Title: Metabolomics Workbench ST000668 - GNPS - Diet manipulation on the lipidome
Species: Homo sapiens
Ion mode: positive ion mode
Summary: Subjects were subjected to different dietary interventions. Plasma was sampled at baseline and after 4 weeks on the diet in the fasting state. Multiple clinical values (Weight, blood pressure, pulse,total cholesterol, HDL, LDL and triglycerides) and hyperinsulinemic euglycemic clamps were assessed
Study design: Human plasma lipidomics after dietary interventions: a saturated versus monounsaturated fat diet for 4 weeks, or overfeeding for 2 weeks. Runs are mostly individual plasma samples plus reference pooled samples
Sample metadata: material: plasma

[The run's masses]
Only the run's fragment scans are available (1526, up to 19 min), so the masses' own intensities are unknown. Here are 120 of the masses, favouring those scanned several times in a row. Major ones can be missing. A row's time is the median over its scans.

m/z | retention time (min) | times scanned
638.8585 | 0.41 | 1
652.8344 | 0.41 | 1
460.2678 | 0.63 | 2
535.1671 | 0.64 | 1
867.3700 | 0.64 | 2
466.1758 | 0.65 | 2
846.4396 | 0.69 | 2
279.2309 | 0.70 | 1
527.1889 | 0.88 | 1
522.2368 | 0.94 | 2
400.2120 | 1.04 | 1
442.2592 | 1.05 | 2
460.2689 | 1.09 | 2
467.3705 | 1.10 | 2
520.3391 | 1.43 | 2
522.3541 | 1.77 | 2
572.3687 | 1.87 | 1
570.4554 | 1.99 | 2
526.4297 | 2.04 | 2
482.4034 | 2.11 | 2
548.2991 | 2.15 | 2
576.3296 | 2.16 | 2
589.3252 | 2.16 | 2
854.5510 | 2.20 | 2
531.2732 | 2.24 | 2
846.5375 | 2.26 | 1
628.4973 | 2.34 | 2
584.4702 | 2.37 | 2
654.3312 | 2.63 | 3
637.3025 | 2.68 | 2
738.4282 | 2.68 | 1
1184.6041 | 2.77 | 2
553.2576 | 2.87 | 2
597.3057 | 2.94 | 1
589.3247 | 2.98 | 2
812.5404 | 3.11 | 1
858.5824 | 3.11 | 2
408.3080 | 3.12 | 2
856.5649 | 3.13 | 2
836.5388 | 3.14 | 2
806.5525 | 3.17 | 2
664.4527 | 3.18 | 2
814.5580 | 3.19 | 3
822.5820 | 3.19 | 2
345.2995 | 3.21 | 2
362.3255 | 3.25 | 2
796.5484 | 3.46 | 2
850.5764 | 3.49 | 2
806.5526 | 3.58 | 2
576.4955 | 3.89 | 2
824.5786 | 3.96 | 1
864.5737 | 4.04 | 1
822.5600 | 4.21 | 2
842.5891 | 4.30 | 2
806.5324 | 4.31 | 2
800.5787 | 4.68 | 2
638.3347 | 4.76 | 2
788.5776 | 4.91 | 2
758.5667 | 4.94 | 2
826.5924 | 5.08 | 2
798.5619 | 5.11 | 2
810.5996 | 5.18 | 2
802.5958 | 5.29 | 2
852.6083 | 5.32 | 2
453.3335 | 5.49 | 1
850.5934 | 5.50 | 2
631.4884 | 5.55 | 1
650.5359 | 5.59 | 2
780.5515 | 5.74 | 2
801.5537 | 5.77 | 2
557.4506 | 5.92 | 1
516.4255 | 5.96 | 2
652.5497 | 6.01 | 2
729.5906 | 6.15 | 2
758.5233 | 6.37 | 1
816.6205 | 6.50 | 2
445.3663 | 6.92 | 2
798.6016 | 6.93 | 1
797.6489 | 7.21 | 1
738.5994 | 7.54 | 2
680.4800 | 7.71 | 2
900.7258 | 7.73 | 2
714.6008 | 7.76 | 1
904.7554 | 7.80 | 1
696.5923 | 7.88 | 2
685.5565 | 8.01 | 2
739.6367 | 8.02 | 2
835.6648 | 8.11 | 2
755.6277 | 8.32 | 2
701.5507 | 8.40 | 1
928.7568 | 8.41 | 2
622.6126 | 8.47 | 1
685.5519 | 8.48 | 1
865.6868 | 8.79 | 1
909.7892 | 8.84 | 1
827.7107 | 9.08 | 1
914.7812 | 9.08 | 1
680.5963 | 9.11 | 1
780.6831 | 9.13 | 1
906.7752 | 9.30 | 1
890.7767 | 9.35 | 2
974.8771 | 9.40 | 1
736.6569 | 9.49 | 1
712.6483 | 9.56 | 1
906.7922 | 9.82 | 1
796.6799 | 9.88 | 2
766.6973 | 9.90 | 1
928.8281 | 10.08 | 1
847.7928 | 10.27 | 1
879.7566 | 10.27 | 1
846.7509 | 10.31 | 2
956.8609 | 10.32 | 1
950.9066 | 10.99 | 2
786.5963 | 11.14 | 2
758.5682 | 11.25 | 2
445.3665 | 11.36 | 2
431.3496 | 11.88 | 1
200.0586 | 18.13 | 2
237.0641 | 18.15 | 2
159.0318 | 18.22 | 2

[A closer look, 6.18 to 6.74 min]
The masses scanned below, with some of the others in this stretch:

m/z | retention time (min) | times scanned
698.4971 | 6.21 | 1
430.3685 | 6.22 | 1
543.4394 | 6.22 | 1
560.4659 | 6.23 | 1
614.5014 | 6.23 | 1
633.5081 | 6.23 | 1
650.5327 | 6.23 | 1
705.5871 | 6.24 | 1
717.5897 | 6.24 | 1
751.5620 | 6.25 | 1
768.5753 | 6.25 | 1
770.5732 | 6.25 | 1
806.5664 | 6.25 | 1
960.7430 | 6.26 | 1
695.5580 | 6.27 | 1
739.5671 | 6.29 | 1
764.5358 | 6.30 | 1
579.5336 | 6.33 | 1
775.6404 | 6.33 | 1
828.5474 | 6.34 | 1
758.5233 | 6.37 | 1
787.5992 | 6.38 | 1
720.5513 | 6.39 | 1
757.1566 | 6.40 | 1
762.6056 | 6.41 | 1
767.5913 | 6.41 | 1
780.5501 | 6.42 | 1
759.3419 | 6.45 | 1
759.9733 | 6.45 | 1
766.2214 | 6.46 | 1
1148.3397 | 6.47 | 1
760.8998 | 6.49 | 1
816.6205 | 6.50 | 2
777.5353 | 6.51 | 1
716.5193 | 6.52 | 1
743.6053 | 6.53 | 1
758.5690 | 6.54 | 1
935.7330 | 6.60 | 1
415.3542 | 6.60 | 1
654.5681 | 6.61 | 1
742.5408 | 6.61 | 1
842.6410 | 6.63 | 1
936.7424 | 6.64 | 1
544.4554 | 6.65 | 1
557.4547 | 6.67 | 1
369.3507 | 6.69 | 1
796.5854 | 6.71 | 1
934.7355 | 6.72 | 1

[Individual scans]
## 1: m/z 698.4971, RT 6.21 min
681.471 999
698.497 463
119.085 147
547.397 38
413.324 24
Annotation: Ion formula probably C42H68NO7+. Estimated probability 0.58.
Candidates for C42H64O7 [M+NH4]+, with the chance of each:
  CCCCCCCCCCCCCCCCCC(=O)OCC(O)C1OC(c2ccc(C)c(C)c2)OC2COC(c3ccc(C)c(C)c3)OC21 (0.14)
  other (0.86)
Assigned peaks:
  m/z 119.085 C9H11+
  m/z 681.471 C42H65O7+ (loss of NH3)
  m/z 698.497 precursor

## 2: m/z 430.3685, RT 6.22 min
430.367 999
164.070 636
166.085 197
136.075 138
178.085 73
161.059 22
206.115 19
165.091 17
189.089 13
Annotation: Ion formula probably C28H48NO2+. Estimated probability 0.84.
Assigned peaks:
  m/z 136.075 C8H10NO+
  m/z 164.070 C9H10NO2+
  m/z 166.085 C9H12NO2+
  m/z 178.085 C10H12NO2+
  m/z 430.367 precursor

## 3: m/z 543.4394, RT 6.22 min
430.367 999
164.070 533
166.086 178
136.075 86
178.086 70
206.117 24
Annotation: Ion formula probably C35H59O4+. This ion alone may not settle the call. Much of the strong signal is not assigned to this ion.

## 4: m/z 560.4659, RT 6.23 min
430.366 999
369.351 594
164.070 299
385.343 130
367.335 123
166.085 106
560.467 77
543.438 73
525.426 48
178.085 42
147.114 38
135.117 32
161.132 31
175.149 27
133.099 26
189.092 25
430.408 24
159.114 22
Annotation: Ion formula probably C35H62NO4+. Estimated probability 0.70.
Assigned peaks:
  m/z 164.070 C9H10NO2+
  m/z 166.085 C9H12NO2+
  m/z 367.335 C27H43+
  m/z 369.351 C27H45+
  m/z 385.343 C27H45O+
  m/z 430.366 C28H48NO2+
  m/z 525.426 C35H57O3+ (loss of H2O + NH3)
  m/z 543.438 C35H59O4+ (loss of NH3)
  m/z 560.467 precursor

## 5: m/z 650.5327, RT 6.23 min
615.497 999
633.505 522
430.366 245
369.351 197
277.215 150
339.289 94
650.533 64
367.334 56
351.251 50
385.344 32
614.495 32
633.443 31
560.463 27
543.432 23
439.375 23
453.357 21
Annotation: Formula only (level 4): ion C39H72NO6+; adduct uncertain.
Assigned peaks:
  m/z 277.215 C18H29O2+
  m/z 339.289 C21H39O3+
  m/z 351.251 C21H35O4+
  m/z 369.351 C27H45+
  m/z 430.366 C28H48NO2+
  m/z 615.497 C39H67O5+ (loss of H2O + NH3)
  m/z 633.505 C39H69O6+ (loss of NH3)
  m/z 650.533 precursor

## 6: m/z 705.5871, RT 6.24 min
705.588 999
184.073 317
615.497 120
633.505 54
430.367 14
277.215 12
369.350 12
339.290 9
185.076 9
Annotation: Level 3: SM 34:0;O2 | C39H81N2O6P | [M+H]+.
Assigned peaks:
  m/z 184.073 C5H15NO4P+
  m/z 705.588 precursor

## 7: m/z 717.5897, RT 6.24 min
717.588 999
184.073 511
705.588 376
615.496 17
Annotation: Fragments are those of a sphingomyelin. Mass fits SM 35:1;O2, C40H81N2O6P, as [M+H]+.
Assigned peaks:
  m/z 184.073 C5H15NO4P+
  m/z 717.588 precursor

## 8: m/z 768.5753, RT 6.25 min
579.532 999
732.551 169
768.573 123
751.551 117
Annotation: phosphatidylglycerol (or its isomer BMP); PG 34:0; C40H79O10P; [M+NH4]+.
Assigned peaks:
  m/z 579.532 C37H71O4+
  m/z 732.551 C40H79NO8P+ (loss of 2 H2O)
  m/z 751.551 C40H80O10P+ (loss of NH3)
  m/z 768.573 precursor

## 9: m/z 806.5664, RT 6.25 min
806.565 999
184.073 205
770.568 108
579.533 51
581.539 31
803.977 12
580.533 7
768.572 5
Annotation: Fragments are those of a phosphatidylcholine. Mass fits PC 38:6, C46H80NO8P, as [M+H]+.
Assigned peaks:
  m/z 184.073 C5H15NO4P+
  m/z 579.533 C37H71O4+
  m/z 806.565 precursor

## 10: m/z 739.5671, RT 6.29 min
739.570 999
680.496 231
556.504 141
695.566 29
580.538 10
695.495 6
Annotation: Comes out with scan 7, and the two masses fit one molecule, C40H81N2O6P, as [M+H]+ there and [M+Na]+ here. A weak lead: SM 35:1;O2, C40H81N2O6P, [M+Na]+. Estimated probability 0.54.
Assigned peaks:
  m/z 680.496 C37H72NNaO6P+ (loss of C3H9N)
  m/z 739.570 precursor

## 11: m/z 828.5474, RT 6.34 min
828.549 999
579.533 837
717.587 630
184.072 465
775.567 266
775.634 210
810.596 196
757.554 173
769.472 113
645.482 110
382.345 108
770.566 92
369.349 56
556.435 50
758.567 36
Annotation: Likely the lipid PC 38:6 (C46H80NO8P, [M+Na]+). This ion alone may not settle the call. Estimated probability 0.75.
Assigned peaks:
  m/z 769.472 C43H71NaO8P+ (loss of C3H9N)
  m/z 775.567 C46H80O7P+ (loss of NNaO)
  m/z 828.549 precursor

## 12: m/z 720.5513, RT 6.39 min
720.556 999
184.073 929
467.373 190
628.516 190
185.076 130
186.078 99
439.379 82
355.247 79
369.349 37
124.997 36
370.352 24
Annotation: Level 3: PC 31:0 | C39H78NO8P | [M+H]+.
Assigned peaks:
  m/z 184.073 C5H15NO4P+
  m/z 355.247 C20H35O5+
  m/z 369.349 C27H45+
  m/z 439.379 C27H51O4+
  m/z 467.373 C28H51O5+
  m/z 720.556 precursor

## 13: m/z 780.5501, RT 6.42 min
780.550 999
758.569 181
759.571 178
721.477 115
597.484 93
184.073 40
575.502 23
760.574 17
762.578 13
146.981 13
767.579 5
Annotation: Ion formula probably C42H80NNaO8P+.

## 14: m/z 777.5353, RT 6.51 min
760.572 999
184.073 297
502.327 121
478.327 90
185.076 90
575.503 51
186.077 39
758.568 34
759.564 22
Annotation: Ion formula probably C40H78N2O10P+. Much of the strong signal is not assigned to this ion.

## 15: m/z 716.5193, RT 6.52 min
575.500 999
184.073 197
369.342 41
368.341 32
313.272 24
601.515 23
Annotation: Ion formula C39H75NO8P+; adduct and structure open. Estimated probability 0.95. Class: Glycerophospholipids.
Assigned peaks:
  m/z 184.073 C5H15NO4P+
  m/z 575.500 C37H67O4+

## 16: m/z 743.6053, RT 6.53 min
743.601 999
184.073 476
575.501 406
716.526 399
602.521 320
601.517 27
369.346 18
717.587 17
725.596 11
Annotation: Level 3: SM 37:2;O2 | C42H83N2O6P | [M+H]+.
Assigned peaks:
  m/z 184.073 C5H15NO4P+
  m/z 743.601 precursor

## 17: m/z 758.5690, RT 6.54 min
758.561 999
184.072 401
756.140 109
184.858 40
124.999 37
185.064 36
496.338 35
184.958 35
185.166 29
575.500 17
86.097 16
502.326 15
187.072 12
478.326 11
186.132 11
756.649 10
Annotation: Fragments are those of a phosphatidylcholine. Mass fits PC 34:2, C42H80NO8P, as [M+H]+.
Assigned peaks:
  m/z 124.999 C2H6O4P+
  m/z 184.072 C5H15NO4P+
  m/z 496.338 C24H51NO7P+
  m/z 575.500 C37H67O4+
  m/z 758.561 precursor

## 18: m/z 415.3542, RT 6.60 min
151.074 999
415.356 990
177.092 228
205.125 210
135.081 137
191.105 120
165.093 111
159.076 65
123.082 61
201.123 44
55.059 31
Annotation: By mass alone: 159.076 C6H11N2O3+, 135.081 C9H11O+. Formula: undetermined. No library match.

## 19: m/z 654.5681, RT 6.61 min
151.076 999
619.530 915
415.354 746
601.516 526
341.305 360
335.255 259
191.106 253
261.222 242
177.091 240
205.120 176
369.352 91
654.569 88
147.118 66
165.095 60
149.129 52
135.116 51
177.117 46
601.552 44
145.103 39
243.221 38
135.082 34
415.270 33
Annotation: Neutral losses: H2O + NH3 to 619.530. By mass alone: 135.116 C10H15+. Formula: undetermined. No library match.

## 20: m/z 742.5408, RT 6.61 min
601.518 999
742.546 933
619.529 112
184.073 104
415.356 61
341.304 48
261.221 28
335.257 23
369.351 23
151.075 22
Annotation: Precursor ion composition C41H77NO8P+; no structure assigned.
Assigned peaks:
  m/z 184.073 C5H15NO4P+
  m/z 341.304 C21H41O3+
  m/z 415.356 C28H47O2+
  m/z 601.518 C39H69O4+
  m/z 619.529 C39H71O5+

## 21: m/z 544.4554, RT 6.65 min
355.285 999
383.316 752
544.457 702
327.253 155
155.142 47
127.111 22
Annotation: C31H62NO6+; most likely C31H58O6 as [M+NH4]+. No structure assigned. Estimated probability 0.99.
Assigned peaks:
  m/z 155.142 C10H19O+
  m/z 327.253 C19H35O4+
  m/z 355.285 C21H39O4+
  m/z 383.316 C23H43O4+
  m/z 544.457 precursor

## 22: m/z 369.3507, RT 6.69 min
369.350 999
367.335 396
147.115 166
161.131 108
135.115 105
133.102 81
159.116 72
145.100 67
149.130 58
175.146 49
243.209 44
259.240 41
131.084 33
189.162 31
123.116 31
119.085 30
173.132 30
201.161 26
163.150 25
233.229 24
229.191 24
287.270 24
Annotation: Ion formula C27H45+; adduct and structure open.

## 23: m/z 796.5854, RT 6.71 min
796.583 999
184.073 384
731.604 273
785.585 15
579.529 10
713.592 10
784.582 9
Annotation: Ion formula probably C45H83NO8P+. Estimated probability 0.83.
Assigned peaks:
  m/z 184.073 C5H15NO4P+
  m/z 796.583 precursor

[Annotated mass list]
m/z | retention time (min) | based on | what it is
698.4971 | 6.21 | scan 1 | tentatively C42H68NO7+
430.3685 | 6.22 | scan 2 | tentatively C28H48NO2+
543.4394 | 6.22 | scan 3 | tentatively C35H59O4+ (the spectrum may be mixed)
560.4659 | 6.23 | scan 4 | tentatively C35H62NO4+
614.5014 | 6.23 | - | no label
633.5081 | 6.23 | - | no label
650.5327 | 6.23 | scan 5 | C39H72NO6+
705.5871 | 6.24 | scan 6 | SM 34:0;O2, C39H81N2O6P [M+H]+
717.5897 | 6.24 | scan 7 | SM 35:1;O2, C40H81N2O6P [M+H]+
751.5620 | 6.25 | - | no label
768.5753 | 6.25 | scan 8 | PG 34:0 or its isomer BMP, C40H79O10P [M+NH4]+
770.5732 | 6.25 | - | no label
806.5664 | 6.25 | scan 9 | PC 38:6, C46H80NO8P [M+H]+
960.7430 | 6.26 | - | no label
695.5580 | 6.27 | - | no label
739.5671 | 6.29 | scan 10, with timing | probably [M+Na]+ of the molecule that gives 717.5897 (SM 35:1;O2)
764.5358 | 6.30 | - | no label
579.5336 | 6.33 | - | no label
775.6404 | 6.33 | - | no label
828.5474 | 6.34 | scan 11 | likely PC 38:6, C46H80NO8P [M+Na]+
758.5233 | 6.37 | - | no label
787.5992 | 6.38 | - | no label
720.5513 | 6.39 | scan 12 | PC 31:0, C39H78NO8P [M+H]+
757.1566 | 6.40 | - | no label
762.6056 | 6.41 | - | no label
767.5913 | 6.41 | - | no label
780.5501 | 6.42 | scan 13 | tentatively C42H80NNaO8P+
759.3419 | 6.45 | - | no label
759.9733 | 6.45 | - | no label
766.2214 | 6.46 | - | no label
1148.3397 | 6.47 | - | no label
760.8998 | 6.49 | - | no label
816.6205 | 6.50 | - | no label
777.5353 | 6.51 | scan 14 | tentatively C40H78N2O10P+ (the spectrum may be mixed)
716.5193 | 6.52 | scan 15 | C39H75NO8P+
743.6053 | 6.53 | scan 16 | SM 37:2;O2, C42H83N2O6P [M+H]+
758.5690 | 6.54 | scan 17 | PC 34:2, C42H80NO8P [M+H]+
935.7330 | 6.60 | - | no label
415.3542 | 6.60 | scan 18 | no label
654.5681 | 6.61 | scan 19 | no label
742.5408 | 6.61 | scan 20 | C41H77NO8P+
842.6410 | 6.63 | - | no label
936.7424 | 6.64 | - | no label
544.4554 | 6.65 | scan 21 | probably C31H58O6 [M+NH4]+
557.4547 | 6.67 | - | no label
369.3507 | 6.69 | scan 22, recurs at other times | probably C27H45+ (perhaps background, or a peak's tail)
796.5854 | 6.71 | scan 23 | tentatively C45H83NO8P+
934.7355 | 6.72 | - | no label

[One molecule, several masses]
- At 6.24 min, 2 masses probably come from one molecule, SM 35:1;O2 (C40H81N2O6P): 717.5897 [M+H]+ and 739.5671 [M+Na]+.